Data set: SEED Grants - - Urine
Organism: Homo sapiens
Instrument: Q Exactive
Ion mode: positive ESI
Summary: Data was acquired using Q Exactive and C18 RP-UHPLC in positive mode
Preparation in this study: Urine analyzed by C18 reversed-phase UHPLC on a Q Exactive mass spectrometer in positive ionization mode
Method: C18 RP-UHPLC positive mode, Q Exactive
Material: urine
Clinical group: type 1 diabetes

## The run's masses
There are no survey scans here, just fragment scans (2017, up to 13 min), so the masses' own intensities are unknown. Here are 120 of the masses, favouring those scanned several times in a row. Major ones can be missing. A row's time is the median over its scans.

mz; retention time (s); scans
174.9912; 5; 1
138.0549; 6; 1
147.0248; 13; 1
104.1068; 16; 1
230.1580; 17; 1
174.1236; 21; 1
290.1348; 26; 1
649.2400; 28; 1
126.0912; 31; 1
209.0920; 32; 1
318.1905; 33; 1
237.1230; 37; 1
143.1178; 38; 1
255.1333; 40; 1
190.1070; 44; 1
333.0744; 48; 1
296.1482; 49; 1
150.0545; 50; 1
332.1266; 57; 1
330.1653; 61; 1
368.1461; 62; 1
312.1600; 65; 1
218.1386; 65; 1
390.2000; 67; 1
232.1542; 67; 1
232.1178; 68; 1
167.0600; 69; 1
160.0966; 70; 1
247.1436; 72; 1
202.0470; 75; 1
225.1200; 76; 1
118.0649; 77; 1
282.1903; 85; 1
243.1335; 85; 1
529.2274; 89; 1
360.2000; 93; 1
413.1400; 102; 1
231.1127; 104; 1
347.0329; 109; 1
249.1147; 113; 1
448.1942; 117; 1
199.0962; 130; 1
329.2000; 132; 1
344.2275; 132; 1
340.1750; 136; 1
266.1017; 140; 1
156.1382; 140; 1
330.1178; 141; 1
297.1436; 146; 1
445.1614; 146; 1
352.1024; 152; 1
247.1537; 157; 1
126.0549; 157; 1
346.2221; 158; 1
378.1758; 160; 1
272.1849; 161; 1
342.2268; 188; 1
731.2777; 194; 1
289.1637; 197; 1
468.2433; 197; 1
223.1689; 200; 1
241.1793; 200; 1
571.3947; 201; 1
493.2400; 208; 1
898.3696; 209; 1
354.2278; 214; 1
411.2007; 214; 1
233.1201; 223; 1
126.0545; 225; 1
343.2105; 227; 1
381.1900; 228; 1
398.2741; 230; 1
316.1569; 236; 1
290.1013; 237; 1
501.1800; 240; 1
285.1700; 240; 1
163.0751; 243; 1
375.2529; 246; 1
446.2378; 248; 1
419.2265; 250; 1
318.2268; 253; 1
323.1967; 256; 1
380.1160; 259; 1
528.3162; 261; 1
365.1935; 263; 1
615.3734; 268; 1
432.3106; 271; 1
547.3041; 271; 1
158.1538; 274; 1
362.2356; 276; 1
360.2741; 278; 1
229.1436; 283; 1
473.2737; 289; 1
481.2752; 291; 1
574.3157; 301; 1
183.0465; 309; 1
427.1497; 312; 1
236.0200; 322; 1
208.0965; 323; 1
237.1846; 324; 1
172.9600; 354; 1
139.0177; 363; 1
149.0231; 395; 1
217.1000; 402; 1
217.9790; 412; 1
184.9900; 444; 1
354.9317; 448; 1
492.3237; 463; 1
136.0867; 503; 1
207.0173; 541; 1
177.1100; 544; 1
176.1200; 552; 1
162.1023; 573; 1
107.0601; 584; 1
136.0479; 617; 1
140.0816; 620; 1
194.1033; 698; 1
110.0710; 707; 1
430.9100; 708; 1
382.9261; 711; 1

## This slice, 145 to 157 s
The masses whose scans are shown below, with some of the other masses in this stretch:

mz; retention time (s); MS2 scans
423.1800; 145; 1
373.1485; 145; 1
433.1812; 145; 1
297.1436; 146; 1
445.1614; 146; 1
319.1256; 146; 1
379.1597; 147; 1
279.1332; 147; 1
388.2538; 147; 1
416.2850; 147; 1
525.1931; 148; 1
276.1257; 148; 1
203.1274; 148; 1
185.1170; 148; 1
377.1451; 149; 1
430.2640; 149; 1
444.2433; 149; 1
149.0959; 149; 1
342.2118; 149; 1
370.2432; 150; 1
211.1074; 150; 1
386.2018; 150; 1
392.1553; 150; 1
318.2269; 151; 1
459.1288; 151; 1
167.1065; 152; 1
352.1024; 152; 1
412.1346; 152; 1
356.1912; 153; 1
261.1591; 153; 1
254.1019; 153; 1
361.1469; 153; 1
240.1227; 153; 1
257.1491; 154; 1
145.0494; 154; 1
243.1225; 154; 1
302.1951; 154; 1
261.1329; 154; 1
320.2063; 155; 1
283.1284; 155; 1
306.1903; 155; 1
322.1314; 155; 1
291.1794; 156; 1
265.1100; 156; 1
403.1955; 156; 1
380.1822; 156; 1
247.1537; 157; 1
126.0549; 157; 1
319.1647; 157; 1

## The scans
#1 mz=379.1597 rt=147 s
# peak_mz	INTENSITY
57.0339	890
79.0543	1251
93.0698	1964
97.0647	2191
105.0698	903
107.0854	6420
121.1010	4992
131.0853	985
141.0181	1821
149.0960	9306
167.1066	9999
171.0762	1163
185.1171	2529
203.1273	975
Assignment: Composition C16H27O10+; not identified further. Confidence 0.98.
Annotated peaks: 57.0339 = C3H5O+; 79.0543 = C6H7+; 93.0698 = C7H9+; 97.0647 = C6H9O+; 105.0698 = C8H9+; 107.0854 = C8H11+; 121.1010 = C9H13+; 131.0853 = C10H11+; 141.0181 = C6H5O4+; 149.0960 = C10H13O+; 167.1066 = C10H15O2+; 185.1171 = C10H17O3+; 203.1273 = C10H19O4+

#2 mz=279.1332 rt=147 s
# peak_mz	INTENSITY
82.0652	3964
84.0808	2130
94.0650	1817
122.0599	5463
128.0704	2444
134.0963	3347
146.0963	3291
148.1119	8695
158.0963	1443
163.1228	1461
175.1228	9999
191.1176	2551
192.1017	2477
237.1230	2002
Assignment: Ion formula probably C14H19N2O4+. Confidence 0.52.
Annotated peaks: 82.0652 = C5H8N+; 84.0808 = C5H10N+; 94.0650 = C6H8N+; 122.0599 = C7H8NO+; 128.0704 = C6H10NO2+; 134.0963 = C9H12N+; 146.0963 = C10H12N+; 148.1119 = C10H14N+; 158.0963 = C11H12N+; 163.1228 = C10H15N2+; 175.1228 = C11H15N2+; 191.1176 = C11H15N2O+; 192.1017 = C11H14NO2+; 237.1230 = C12H17N2O3+

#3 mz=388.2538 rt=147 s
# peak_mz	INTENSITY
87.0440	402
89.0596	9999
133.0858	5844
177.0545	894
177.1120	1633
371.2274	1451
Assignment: [M+NH4]+ of C16H34O9, probably Octaethylene glycol, OCCOCCOCCOCCOCCOCCOCCOCCO. Confidence 0.89. Class: Organooxygen compounds.
Ranked candidates for C16H34O9 [M+NH4]+: Octaethylene glycol, OCCOCCOCCOCCOCCOCCOCCOCCO (89%); none of these (11%)
Annotated peaks: 87.0440 = C4H7O2+; 89.0596 = C4H9O2+ (piece *CCOCCO); 133.0858 = C6H13O3+ (piece *CCOCCOCCO); 177.0545 = C10H9O3+; 177.1120 = C8H17O4+ (piece *CCOCCOCCOCCO); 371.2274 = C16H35O9+

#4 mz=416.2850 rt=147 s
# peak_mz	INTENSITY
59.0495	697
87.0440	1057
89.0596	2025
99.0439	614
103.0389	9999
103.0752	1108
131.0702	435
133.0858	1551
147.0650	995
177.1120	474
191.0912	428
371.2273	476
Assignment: Likely formula C18H38O9 ([M+NH4]+, ion C18H42NO9+). Confidence 0.75.
Annotated peaks: 59.0495 = C3H7O+; 87.0440 = C4H7O2+; 89.0596 = C4H9O2+; 99.0439 = C5H7O2+; 103.0389 = C4H7O3+; 103.0752 = C5H11O2+; 131.0702 = C6H11O3+; 133.0858 = C6H13O3+; 147.0650 = C6H11O4+; 177.1120 = C8H17O4+; 191.0912 = C8H15O5+; 371.2273 = C16H35O9+

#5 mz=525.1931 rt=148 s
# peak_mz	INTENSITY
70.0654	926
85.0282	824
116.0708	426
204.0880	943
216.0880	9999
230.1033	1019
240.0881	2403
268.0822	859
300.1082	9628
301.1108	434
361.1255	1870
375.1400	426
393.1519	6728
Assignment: Tentatively COC(=O)NC(C(=O)OC)C(O)Cc1c(C)nc2n(C)c3c(ncn3C3OC(CO)C(O)C3O)c(=O)n12 (C21H28N6O10, [M+H]+). Confidence 0.59.
Ranked candidates for C21H28N6O10 [M+H]+: COC(=O)NC(C(=O)OC)C(O)Cc1c(C)nc2n(C)c3c(ncn3C3OC(CO)C(O)C3O)c(=O)n12 (59%); none of these (41%)
Annotated peaks: 70.0654 = C4H8N+; 85.0282 = C4H5O2+; 116.0708 = C5H10NO2+; 204.0880 = C9H10N5O+; 216.0880 = C10H10N5O+; 240.0881 = C12H10N5O+; 393.1519 = C16H21N6O6+

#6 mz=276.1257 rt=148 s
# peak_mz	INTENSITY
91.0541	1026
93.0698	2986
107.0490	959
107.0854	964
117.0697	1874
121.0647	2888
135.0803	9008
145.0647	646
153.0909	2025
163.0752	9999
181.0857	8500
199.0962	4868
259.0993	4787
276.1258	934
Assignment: Composition C12H22NO4S+; not identified further. Confidence 0.99.
Annotated peaks: 91.0541 = C7H7+; 93.0698 = C7H9+; 107.0490 = C7H7O+; 107.0854 = C8H11+; 117.0697 = C9H9+; 121.0647 = C8H9O+; 135.0803 = C9H11O+; 145.0647 = C10H9O+; 153.0909 = C9H13O2+; 163.0752 = C10H11O2+; 181.0857 = C10H13O3+; 199.0962 = C10H15O4+; 259.0993 = C12H19O4S+; 276.1258 = C12H22NO4S+ (precursor)

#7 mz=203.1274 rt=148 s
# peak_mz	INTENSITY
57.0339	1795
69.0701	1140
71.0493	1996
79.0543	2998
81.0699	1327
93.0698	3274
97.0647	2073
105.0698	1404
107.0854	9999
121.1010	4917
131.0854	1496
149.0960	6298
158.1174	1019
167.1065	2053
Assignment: Likely formula C10H18O4 ([M+H]+, ion C10H19O4+). Confidence 0.96.
Annotated peaks: 57.0339 = C3H5O+; 69.0701 = C5H9+; 71.0493 = C4H7O+; 79.0543 = C6H7+; 81.0699 = C6H9+; 93.0698 = C7H9+; 97.0647 = C6H9O+; 105.0698 = C8H9+; 107.0854 = C8H11+; 121.1010 = C9H13+; 131.0854 = C10H11+; 149.0960 = C10H13O+; 167.1065 = C10H15O2+

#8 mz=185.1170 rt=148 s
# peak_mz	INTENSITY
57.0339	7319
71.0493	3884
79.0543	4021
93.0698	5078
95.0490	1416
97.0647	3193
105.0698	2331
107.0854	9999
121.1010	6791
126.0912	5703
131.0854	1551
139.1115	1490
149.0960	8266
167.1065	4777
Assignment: Appears at about the same time as scan 7, and together they fit one molecule, C10H18O4, as [M+H]+ there and [M+H-H2O]+ here. The ion is then C10H17O3+.
Annotated peaks: 57.0339 = C3H5O+; 71.0493 = C4H7O+; 79.0543 = C6H7+; 93.0698 = C7H9+; 95.0490 = C6H7O+; 97.0647 = C6H9O+; 105.0698 = C8H9+; 107.0854 = C8H11+; 121.1010 = C9H13+; 131.0854 = C10H11+; 139.1115 = C9H15O+; 149.0960 = C10H13O+; 167.1065 = C10H15O2+

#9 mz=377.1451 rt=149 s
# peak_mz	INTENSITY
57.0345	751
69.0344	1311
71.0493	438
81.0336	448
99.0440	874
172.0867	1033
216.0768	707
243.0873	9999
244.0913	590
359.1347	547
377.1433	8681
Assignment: Riboflavin, C17H20N4O6, [M+H]+, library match (level 2). SMILES Cc1cc2nc3c(O)nc(=O)nc-3n(CC(O)C(O)C(O)CO)c2cc1C.
Annotated peaks: 69.0344 = C4H5O+; 71.0493 = C4H7O+; 81.0336 = C5H5O+; 99.0440 = C5H7O2+; 172.0867 = C10H10N3+; 216.0768 = C11H10N3O2+; 359.1347 = C17H19N4O5+; 377.1433 = C17H21N4O6+ (precursor)

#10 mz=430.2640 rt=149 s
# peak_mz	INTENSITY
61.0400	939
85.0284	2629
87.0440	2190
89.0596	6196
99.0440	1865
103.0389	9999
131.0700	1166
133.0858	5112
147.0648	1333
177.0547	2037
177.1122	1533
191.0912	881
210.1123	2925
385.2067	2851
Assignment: Composition C18H40NO10+; not identified further. Confidence 0.97.
Annotated peaks: 85.0284 = C4H5O2+; 87.0440 = C4H7O2+; 89.0596 = C4H9O2+; 99.0440 = C5H7O2+; 103.0389 = C4H7O3+; 131.0700 = C6H11O3+; 133.0858 = C6H13O3+; 147.0648 = C6H11O4+; 177.0547 = C10H9O3+; 177.1122 = C8H17O4+; 191.0912 = C8H15O5+; 210.1123 = C11H16NO3+; 385.2067 = C16H33O10+

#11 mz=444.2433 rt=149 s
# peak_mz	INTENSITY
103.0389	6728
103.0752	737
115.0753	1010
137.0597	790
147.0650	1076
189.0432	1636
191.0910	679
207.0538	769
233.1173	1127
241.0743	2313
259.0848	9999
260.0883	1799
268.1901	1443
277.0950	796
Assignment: Ion formula probably C18H38NO11+.

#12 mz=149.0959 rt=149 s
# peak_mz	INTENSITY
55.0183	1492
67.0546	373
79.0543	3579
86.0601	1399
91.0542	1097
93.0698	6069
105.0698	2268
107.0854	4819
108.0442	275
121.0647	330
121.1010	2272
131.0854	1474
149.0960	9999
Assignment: Composition C10H13O+; not identified further. Confidence 1.00.
Annotated peaks: 55.0183 = C3H3O+; 67.0546 = C5H7+; 79.0543 = C6H7+; 91.0542 = C7H7+; 93.0698 = C7H9+; 105.0698 = C8H9+; 107.0854 = C8H11+; 121.0647 = C8H9O+; 121.1010 = C9H13+; 131.0854 = C10H11+; 149.0960 = C10H13O+ (precursor)

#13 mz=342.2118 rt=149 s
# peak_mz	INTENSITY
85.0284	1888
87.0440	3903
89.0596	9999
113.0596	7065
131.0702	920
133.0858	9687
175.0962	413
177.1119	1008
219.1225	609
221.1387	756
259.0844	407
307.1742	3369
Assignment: Likely formula C14H28O8 ([M+NH4]+, ion C14H32NO8+). Confidence 0.98. Class: Organooxygen compounds.
Annotated peaks: 85.0284 = C4H5O2+; 87.0440 = C4H7O2+; 89.0596 = C4H9O2+; 113.0596 = C6H9O2+; 131.0702 = C6H11O3+; 133.0858 = C6H13O3+; 175.0962 = C8H15O4+; 177.1119 = C8H17O4+; 221.1387 = C10H21O5+; 307.1742 = C14H27O7+

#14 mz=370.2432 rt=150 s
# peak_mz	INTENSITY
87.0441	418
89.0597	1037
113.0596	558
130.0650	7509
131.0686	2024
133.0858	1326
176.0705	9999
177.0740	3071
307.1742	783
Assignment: Ion formula probably C16H36NO8+. This ion alone may not settle the call. Confidence 0.73.
Annotated peaks: 87.0441 = C4H7O2+; 89.0597 = C4H9O2+; 113.0596 = C6H9O2+; 130.0650 = C9H8N+; 133.0858 = C6H13O3+; 176.0705 = C10H10NO2+; 307.1742 = C14H27O7+

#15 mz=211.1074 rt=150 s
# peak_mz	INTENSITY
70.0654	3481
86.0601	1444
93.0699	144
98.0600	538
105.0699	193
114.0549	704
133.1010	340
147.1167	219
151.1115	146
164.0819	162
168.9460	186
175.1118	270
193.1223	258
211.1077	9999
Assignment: Tentatively Cyclic-Pro-hyp, O=C1C2CC(O)CN2C(=O)C2CCCN12 or a related isomer (C10H14N2O3, [M+H]+). Confidence 0.57. Class: Carboxylic acids and derivatives.
Annotated peaks: 70.0654 = C4H8N+; 86.0601 = C4H8NO+; 93.0699 = C7H9+; 98.0600 = C5H8NO+; 105.0699 = C8H9+; 114.0549 = C5H8NO2+; 211.1077 = C10H15N2O3+ (precursor)

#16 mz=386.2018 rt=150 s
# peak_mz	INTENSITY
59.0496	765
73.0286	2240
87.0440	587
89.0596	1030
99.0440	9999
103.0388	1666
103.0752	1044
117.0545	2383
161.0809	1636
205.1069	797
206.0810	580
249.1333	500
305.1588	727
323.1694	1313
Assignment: Likely formula C15H28O10 ([M+NH4]+, ion C15H32NO10+). Confidence 0.93.
Annotated peaks: 59.0496 = C3H7O+; 73.0286 = C3H5O2+; 87.0440 = C4H7O2+; 89.0596 = C4H9O2+; 99.0440 = C5H7O2+; 103.0388 = C4H7O3+; 103.0752 = C5H11O2+; 117.0545 = C5H9O3+; 161.0809 = C7H13O4+; 205.1069 = C9H17O5+; 206.0810 = C11H12NO3+; 249.1333 = C11H21O6+; 305.1588 = C14H25O7+; 323.1694 = C14H27O8+

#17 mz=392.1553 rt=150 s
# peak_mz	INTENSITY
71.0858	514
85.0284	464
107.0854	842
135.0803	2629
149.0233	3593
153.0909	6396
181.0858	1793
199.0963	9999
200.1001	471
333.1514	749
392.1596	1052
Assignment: Likely formula C16H22O10 ([M+NH4]+, ion C16H26NO10+). Confidence 0.99.
Annotated peaks: 71.0858 = C5H11+; 85.0284 = C4H5O2+; 107.0854 = C8H11+; 135.0803 = C9H11O+; 149.0233 = C8H5O3+; 153.0909 = C9H13O2+; 181.0858 = C10H13O3+; 199.0963 = C10H15O4+

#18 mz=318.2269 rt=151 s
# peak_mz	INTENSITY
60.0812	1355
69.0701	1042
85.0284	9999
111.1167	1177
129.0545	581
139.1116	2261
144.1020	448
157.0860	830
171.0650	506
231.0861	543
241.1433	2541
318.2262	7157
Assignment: acylcarnitine; CAR 9:0;O; C16H31NO5; [M+H]+.
Annotated peaks: 60.0812 = C3H10N+; 69.0701 = C5H9+; 85.0284 = C4H5O2+; 111.1167 = C8H15+; 129.0545 = C6H9O3+; 139.1116 = C9H15O+; 144.1020 = C7H14NO2+; 157.0860 = C8H13O3+; 171.0650 = C8H11O4+; 241.1433 = C13H21O4+; 318.2262 = C16H32NO5+ (precursor)

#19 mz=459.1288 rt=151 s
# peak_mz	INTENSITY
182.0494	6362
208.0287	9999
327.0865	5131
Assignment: [M+H]+ of C16H22N6O8S, probably CSc1nc(NC(=O)NC(C(=O)O)C(C)O)c2ncn(C3OC(CO)C(O)C3O)c2n1. Confidence 0.74. Class: Purine nucleosides.
Ranked candidates for C16H22N6O8S [M+H]+: CSc1nc(NC(=O)NC(C(=O)O)C(C)O)c2ncn(C3OC(CO)C(O)C3O)c2n1 (74%); none of these (26%)
Annotated peaks: 182.0494 = C6H8N5S+; 208.0287 = C7H6N5OS+; 327.0865 = C11H15N6O4S+ (piece *n1cnc2c(NC(=O)NC(C(=O)O)C(C)O)nc(SC)nc21)

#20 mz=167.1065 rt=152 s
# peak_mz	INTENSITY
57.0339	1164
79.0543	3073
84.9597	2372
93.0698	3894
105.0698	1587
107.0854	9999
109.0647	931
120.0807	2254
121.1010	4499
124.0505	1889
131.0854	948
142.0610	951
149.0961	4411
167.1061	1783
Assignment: Comes out with scan 7, and together they fit one molecule, C10H18O4, as [M+H]+ there and [M+H-2H2O]+ here. Going by this scan only: Mass differences fit H2O to 149.0961, CH2O2 to 121.1010, C2H4O2 to 107.0854. Tentative formulas, best first: C10H15O2+ 0.91. Under C10H15O2+: assigned product ions: 149.0961 C10H13O+, 131.0854 C10H11+, 121.1010 C9H13+, 109.0647 C7H9O+, 107.0854 C8H11+, 105.0698 C8H9+, 93.0698 C7H9+, 79.0543 C6H7+, 57.0339 C3H5O+.

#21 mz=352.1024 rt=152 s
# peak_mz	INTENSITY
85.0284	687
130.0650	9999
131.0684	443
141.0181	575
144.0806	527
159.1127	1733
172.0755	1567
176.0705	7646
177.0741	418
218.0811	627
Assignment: Likely formula C16H17NO8 ([M+H]+, ion C16H18NO8+). Confidence 1.00.
Ranked candidates for C16H17NO8 [M+H]+: O=C(O)Cc1cn(C2OC(C(=O)O)C(O)C(O)C2O)c2ccccc12 (in silico) (19%); Indolylacetylglucuronide, O=C(Cc1c[nH]c2ccccc12)OC1OC(C(=O)O)C(O)C(O)C1O (4%); none of these (77%)
Annotated peaks: 85.0284 = C4H5O2+; 130.0650 = C9H8N+; 141.0181 = C6H5O4+; 144.0806 = C10H10N+; 172.0755 = C11H10NO+; 176.0705 = C10H10NO2+; 218.0811 = C12H12NO3+

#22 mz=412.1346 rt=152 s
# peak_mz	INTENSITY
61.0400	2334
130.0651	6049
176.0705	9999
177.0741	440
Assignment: Tentative formulas, best first: C17H22N3O9+ 0.78; C18H26N3O4S2+ 0.21. The first would be C17H21N3O9 as [M+H]+. Under C17H22N3O9+: assigned ions: 176.0705 C10H10NO2+, 130.0651 C9H8N+.

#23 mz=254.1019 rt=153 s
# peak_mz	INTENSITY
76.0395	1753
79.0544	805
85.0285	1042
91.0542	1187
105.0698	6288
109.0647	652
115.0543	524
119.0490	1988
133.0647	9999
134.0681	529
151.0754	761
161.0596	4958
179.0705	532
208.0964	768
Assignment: Likely formula C12H15NO5 ([M+H]+, ion C12H16NO5+). Confidence 0.81. Class: Carboxylic acids and derivatives.
Annotated peaks: 76.0395 = C2H6NO2+; 79.0544 = C6H7+; 85.0285 = C4H5O2+; 91.0542 = C7H7+; 105.0698 = C8H9+; 109.0647 = C7H9O+; 115.0543 = C9H7+; 119.0490 = C8H7O+; 133.0647 = C9H9O+; 151.0754 = C9H11O2+; 161.0596 = C10H9O2+; 179.0705 = C10H11O3+; 208.0964 = C11H14NO3+

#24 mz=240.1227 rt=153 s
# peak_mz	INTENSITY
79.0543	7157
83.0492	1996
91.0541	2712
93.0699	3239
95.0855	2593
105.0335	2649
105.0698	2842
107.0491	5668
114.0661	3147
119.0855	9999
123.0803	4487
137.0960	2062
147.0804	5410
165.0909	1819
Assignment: Composition C12H18NO4+; not identified further. Confidence 1.00.
Annotated peaks: 79.0543 = C6H7+; 83.0492 = C5H7O+; 91.0541 = C7H7+; 93.0699 = C7H9+; 95.0855 = C7H11+; 105.0335 = C7H5O+; 105.0698 = C8H9+; 107.0491 = C7H7O+; 119.0855 = C9H11+; 123.0803 = C8H11O+; 137.0960 = C9H13O+; 147.0804 = C10H11O+; 165.0909 = C10H13O2+

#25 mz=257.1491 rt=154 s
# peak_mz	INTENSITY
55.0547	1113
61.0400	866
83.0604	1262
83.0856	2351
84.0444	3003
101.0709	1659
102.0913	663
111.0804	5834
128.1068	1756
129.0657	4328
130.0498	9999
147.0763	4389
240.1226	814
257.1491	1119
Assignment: Likely formula C12H20N2O4 ([M+H]+, ion C12H21N2O4+). Confidence 0.73.
Ranked candidates for C12H20N2O4 [M+H]+: N(2)-[(2E)-3-methylhex-2-enoyl]-glutamine, CCCC(C)=CC(=O)NC(CCC(N)=O)C(=O)O (17%); 5-amino-2-(hept-2-enoylamino)-5-oxopentanoic acid, CCCCC=CC(=O)NC(CCC(N)=O)C(=O)O (in silico) (6%); none of these (77%)
Annotated peaks: 55.0547 = C4H7+; 83.0604 = C4H7N2+; 83.0856 = C6H11+; 84.0444 = C4H6NO+; 101.0709 = C4H9N2O+; 102.0913 = C5H12NO+; 111.0804 = C7H11O+; 128.1068 = C7H14NO+; 129.0657 = C5H9N2O2+; 130.0498 = C5H8NO3+; 147.0763 = C5H11N2O3+; 240.1226 = C12H18NO4+; 257.1491 = C12H21N2O4+ (precursor)

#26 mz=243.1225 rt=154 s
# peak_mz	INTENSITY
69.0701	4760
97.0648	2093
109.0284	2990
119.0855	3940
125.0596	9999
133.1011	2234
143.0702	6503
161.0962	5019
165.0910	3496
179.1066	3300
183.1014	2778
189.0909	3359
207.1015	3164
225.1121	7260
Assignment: Composition C12H19O5+; not identified further. Confidence 1.00.
Annotated peaks: 69.0701 = C5H9+; 97.0648 = C6H9O+; 109.0284 = C6H5O2+; 119.0855 = C9H11+; 125.0596 = C7H9O2+; 133.1011 = C10H13+; 143.0702 = C7H11O3+; 161.0962 = C11H13O+; 165.0910 = C10H13O2+; 179.1066 = C11H15O2+; 183.1014 = C10H15O3+; 189.0909 = C12H13O2+; 207.1015 = C12H15O3+; 225.1121 = C12H17O4+

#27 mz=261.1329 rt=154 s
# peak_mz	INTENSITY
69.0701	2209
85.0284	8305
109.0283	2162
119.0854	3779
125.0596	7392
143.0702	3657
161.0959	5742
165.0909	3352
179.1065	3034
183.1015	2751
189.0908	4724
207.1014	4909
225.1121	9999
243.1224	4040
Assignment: Composition C12H21O6+; not identified further. Confidence 0.99.
Annotated peaks: 69.0701 = C5H9+; 85.0284 = C4H5O2+; 109.0283 = C6H5O2+; 119.0854 = C9H11+; 125.0596 = C7H9O2+; 143.0702 = C7H11O3+; 161.0959 = C11H13O+; 165.0909 = C10H13O2+; 179.1065 = C11H15O2+; 183.1015 = C10H15O3+; 189.0908 = C12H13O2+; 207.1014 = C12H15O3+; 225.1121 = C12H17O4+; 243.1224 = C12H19O5+

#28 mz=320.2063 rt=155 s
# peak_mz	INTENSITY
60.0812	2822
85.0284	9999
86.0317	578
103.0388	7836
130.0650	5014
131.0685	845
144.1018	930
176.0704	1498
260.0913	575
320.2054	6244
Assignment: CAR 8:0;O2, C15H29NO6, [M+H]+; acylcarnitine by its class-specific fragments.
Annotated peaks: 60.0812 = C3H10N+; 85.0284 = C4H5O2+; 103.0388 = C4H7O3+; 130.0650 = C9H8N+; 144.1018 = C7H14NO2+; 176.0704 = C10H10NO2+; 320.2054 = C15H30NO6+ (precursor)

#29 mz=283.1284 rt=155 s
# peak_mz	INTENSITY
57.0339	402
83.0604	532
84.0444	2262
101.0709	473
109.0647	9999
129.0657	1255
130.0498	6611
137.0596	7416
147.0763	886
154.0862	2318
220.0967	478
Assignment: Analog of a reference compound (CC=CC=CC(=O)NC(CCC(N)=O)C(=O)O); mass difference +42.0106, +C2H2O. Likely C13H18N2O5, observed as [M+H]+. The formula is firmer than the structure.
Annotated peaks: 57.0339 = C3H5O+; 83.0604 = C4H7N2+; 84.0444 = C4H6NO+; 101.0709 = C4H9N2O+; 109.0647 = C7H9O+; 129.0657 = C5H9N2O2+; 130.0498 = C5H8NO3+; 137.0596 = C8H9O2+; 147.0763 = C5H11N2O3+; 154.0862 = C8H12NO2+

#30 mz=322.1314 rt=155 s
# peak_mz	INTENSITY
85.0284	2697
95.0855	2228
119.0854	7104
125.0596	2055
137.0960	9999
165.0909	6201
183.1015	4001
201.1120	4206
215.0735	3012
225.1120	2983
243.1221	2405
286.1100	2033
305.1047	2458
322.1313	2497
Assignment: Likely formula C13H23NO6S ([M+H]+, ion C13H24NO6S+). Confidence 0.98.
Ranked candidates for C13H23NO6S [M+H]+: NC(CSC(CCCCCCC(=O)O)CC(=O)O)C(=O)O (in silico) (11%); none of these (89%)
Annotated peaks: 85.0284 = C4H5O2+; 95.0855 = C7H11+; 119.0854 = C9H11+; 125.0596 = C7H9O2+; 137.0960 = C9H13O+; 165.0909 = C10H13O2+; 183.1015 = C10H15O3+; 201.1120 = C10H17O4+; 215.0735 = C10H15O3S+; 225.1120 = C12H17O4+; 243.1221 = C12H19O5+; 286.1100 = C13H20NO4S+; 305.1047 = C13H21O6S+; 322.1313 = C13H24NO6S+ (precursor)

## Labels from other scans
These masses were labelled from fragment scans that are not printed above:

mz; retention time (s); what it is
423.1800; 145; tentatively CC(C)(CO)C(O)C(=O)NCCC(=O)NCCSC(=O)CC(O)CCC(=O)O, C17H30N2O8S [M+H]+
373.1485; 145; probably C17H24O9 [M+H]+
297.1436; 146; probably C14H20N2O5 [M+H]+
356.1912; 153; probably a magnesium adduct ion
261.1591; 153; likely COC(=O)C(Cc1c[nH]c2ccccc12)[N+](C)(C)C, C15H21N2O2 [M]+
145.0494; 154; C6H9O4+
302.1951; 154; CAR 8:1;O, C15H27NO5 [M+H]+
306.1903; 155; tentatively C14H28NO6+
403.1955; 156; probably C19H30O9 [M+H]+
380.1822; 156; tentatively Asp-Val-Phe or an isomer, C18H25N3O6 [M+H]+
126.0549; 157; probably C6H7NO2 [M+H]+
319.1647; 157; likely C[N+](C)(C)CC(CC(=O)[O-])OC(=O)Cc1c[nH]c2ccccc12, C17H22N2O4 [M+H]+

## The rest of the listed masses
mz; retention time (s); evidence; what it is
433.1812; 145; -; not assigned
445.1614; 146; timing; probably [M+Na]+ of the molecule that gives 423.1800 (C17H30N2O8S)
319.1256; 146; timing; probably [M+Na]+ of the molecule that gives 297.1436 (C14H20N2O5)
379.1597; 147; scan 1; C16H27O10+
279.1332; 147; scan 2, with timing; probably [M+H-H2O]+ of the molecule that gives 297.1436 (C14H20N2O5)
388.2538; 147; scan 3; likely Octaethylene glycol, C16H34O9 [M+NH4]+, usually a lab contaminant
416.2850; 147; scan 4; probably C18H38O9 [M+NH4]+
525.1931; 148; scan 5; tentatively COC(=O)NC(C(=O)OC)C(O)Cc1c(C)nc2n(C)c3c(ncn3C3OC(CO)C(O)C3O)c(=O)n12, C21H28N6O10 [M+H]+
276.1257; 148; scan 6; C12H22NO4S+
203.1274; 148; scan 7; probably C10H18O4 [M+H]+
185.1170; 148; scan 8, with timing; probably [M+H-H2O]+ of the molecule that gives 203.1274 (C10H18O4)
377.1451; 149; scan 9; putatively Riboflavin, C17H20N4O6 [M+H]+
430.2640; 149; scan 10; C18H40NO10+
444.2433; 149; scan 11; tentatively C18H38NO11+
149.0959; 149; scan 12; C10H13O+
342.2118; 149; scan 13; probably C14H28O8 [M+NH4]+
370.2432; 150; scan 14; tentatively C16H36NO8+
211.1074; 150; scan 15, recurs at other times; tentatively Cyclic-Pro-hyp or an isomer, C10H14N2O3 [M+H]+ (perhaps background, or a peak's tail)
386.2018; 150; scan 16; probably C15H28O10 [M+NH4]+
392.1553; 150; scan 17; probably C16H22O10 [M+NH4]+
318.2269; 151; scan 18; CAR 9:0;O, C16H31NO5 [M+H]+
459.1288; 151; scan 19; likely CSc1nc(NC(=O)NC(C(=O)O)C(C)O)c2ncn(C3OC(CO)C(O)C3O)c2n1, C16H22N6O8S [M+H]+
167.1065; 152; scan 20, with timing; probably [M+H-2H2O]+ of the molecule that gives 203.1274 (C10H18O4)
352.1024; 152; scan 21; probably C16H17NO8 [M+H]+
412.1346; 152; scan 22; not assigned
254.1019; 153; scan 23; probably C12H15NO5 [M+H]+
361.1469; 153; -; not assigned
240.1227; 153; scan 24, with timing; probably [M+H-NH3]+ of the molecule that gives 257.1491 (C12H20N2O4)
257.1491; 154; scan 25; probably C12H20N2O4 [M+H]+
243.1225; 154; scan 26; C12H19O5+
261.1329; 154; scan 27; C12H21O6+
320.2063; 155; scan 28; CAR 8:0;O2, C15H29NO6 [M+H]+
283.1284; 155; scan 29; probably C13H18N2O5 [M+H]+
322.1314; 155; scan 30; probably C13H23NO6S [M+H]+
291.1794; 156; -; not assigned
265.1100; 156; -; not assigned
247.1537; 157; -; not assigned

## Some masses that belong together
- At 145 s, 2 masses probably come from one molecule, tentatively CC(C)(CO)C(O)C(=O)NCCC(=O)NCCSC(=O)CC(O)CCC(=O)O (C17H30N2O8S): 423.1800 [M+H]+ and 445.1614 [M+Na]+.
- At 146 s, 3 masses probably come from one molecule, C14H20N2O5: 297.1436 [M+H]+, 319.1256 [M+Na]+ and 279.1332 [M+H-H2O]+.
- At 148 s, 3 masses probably come from one molecule, C10H18O4: 203.1274 [M+H]+, 185.1170 [M+H-H2O]+ and 167.1065 [M+H-2H2O]+.
- At 154 s, 2 masses probably come from one molecule, C12H20N2O4: 257.1491 [M+H]+ and 240.1227 [M+H-NH3]+.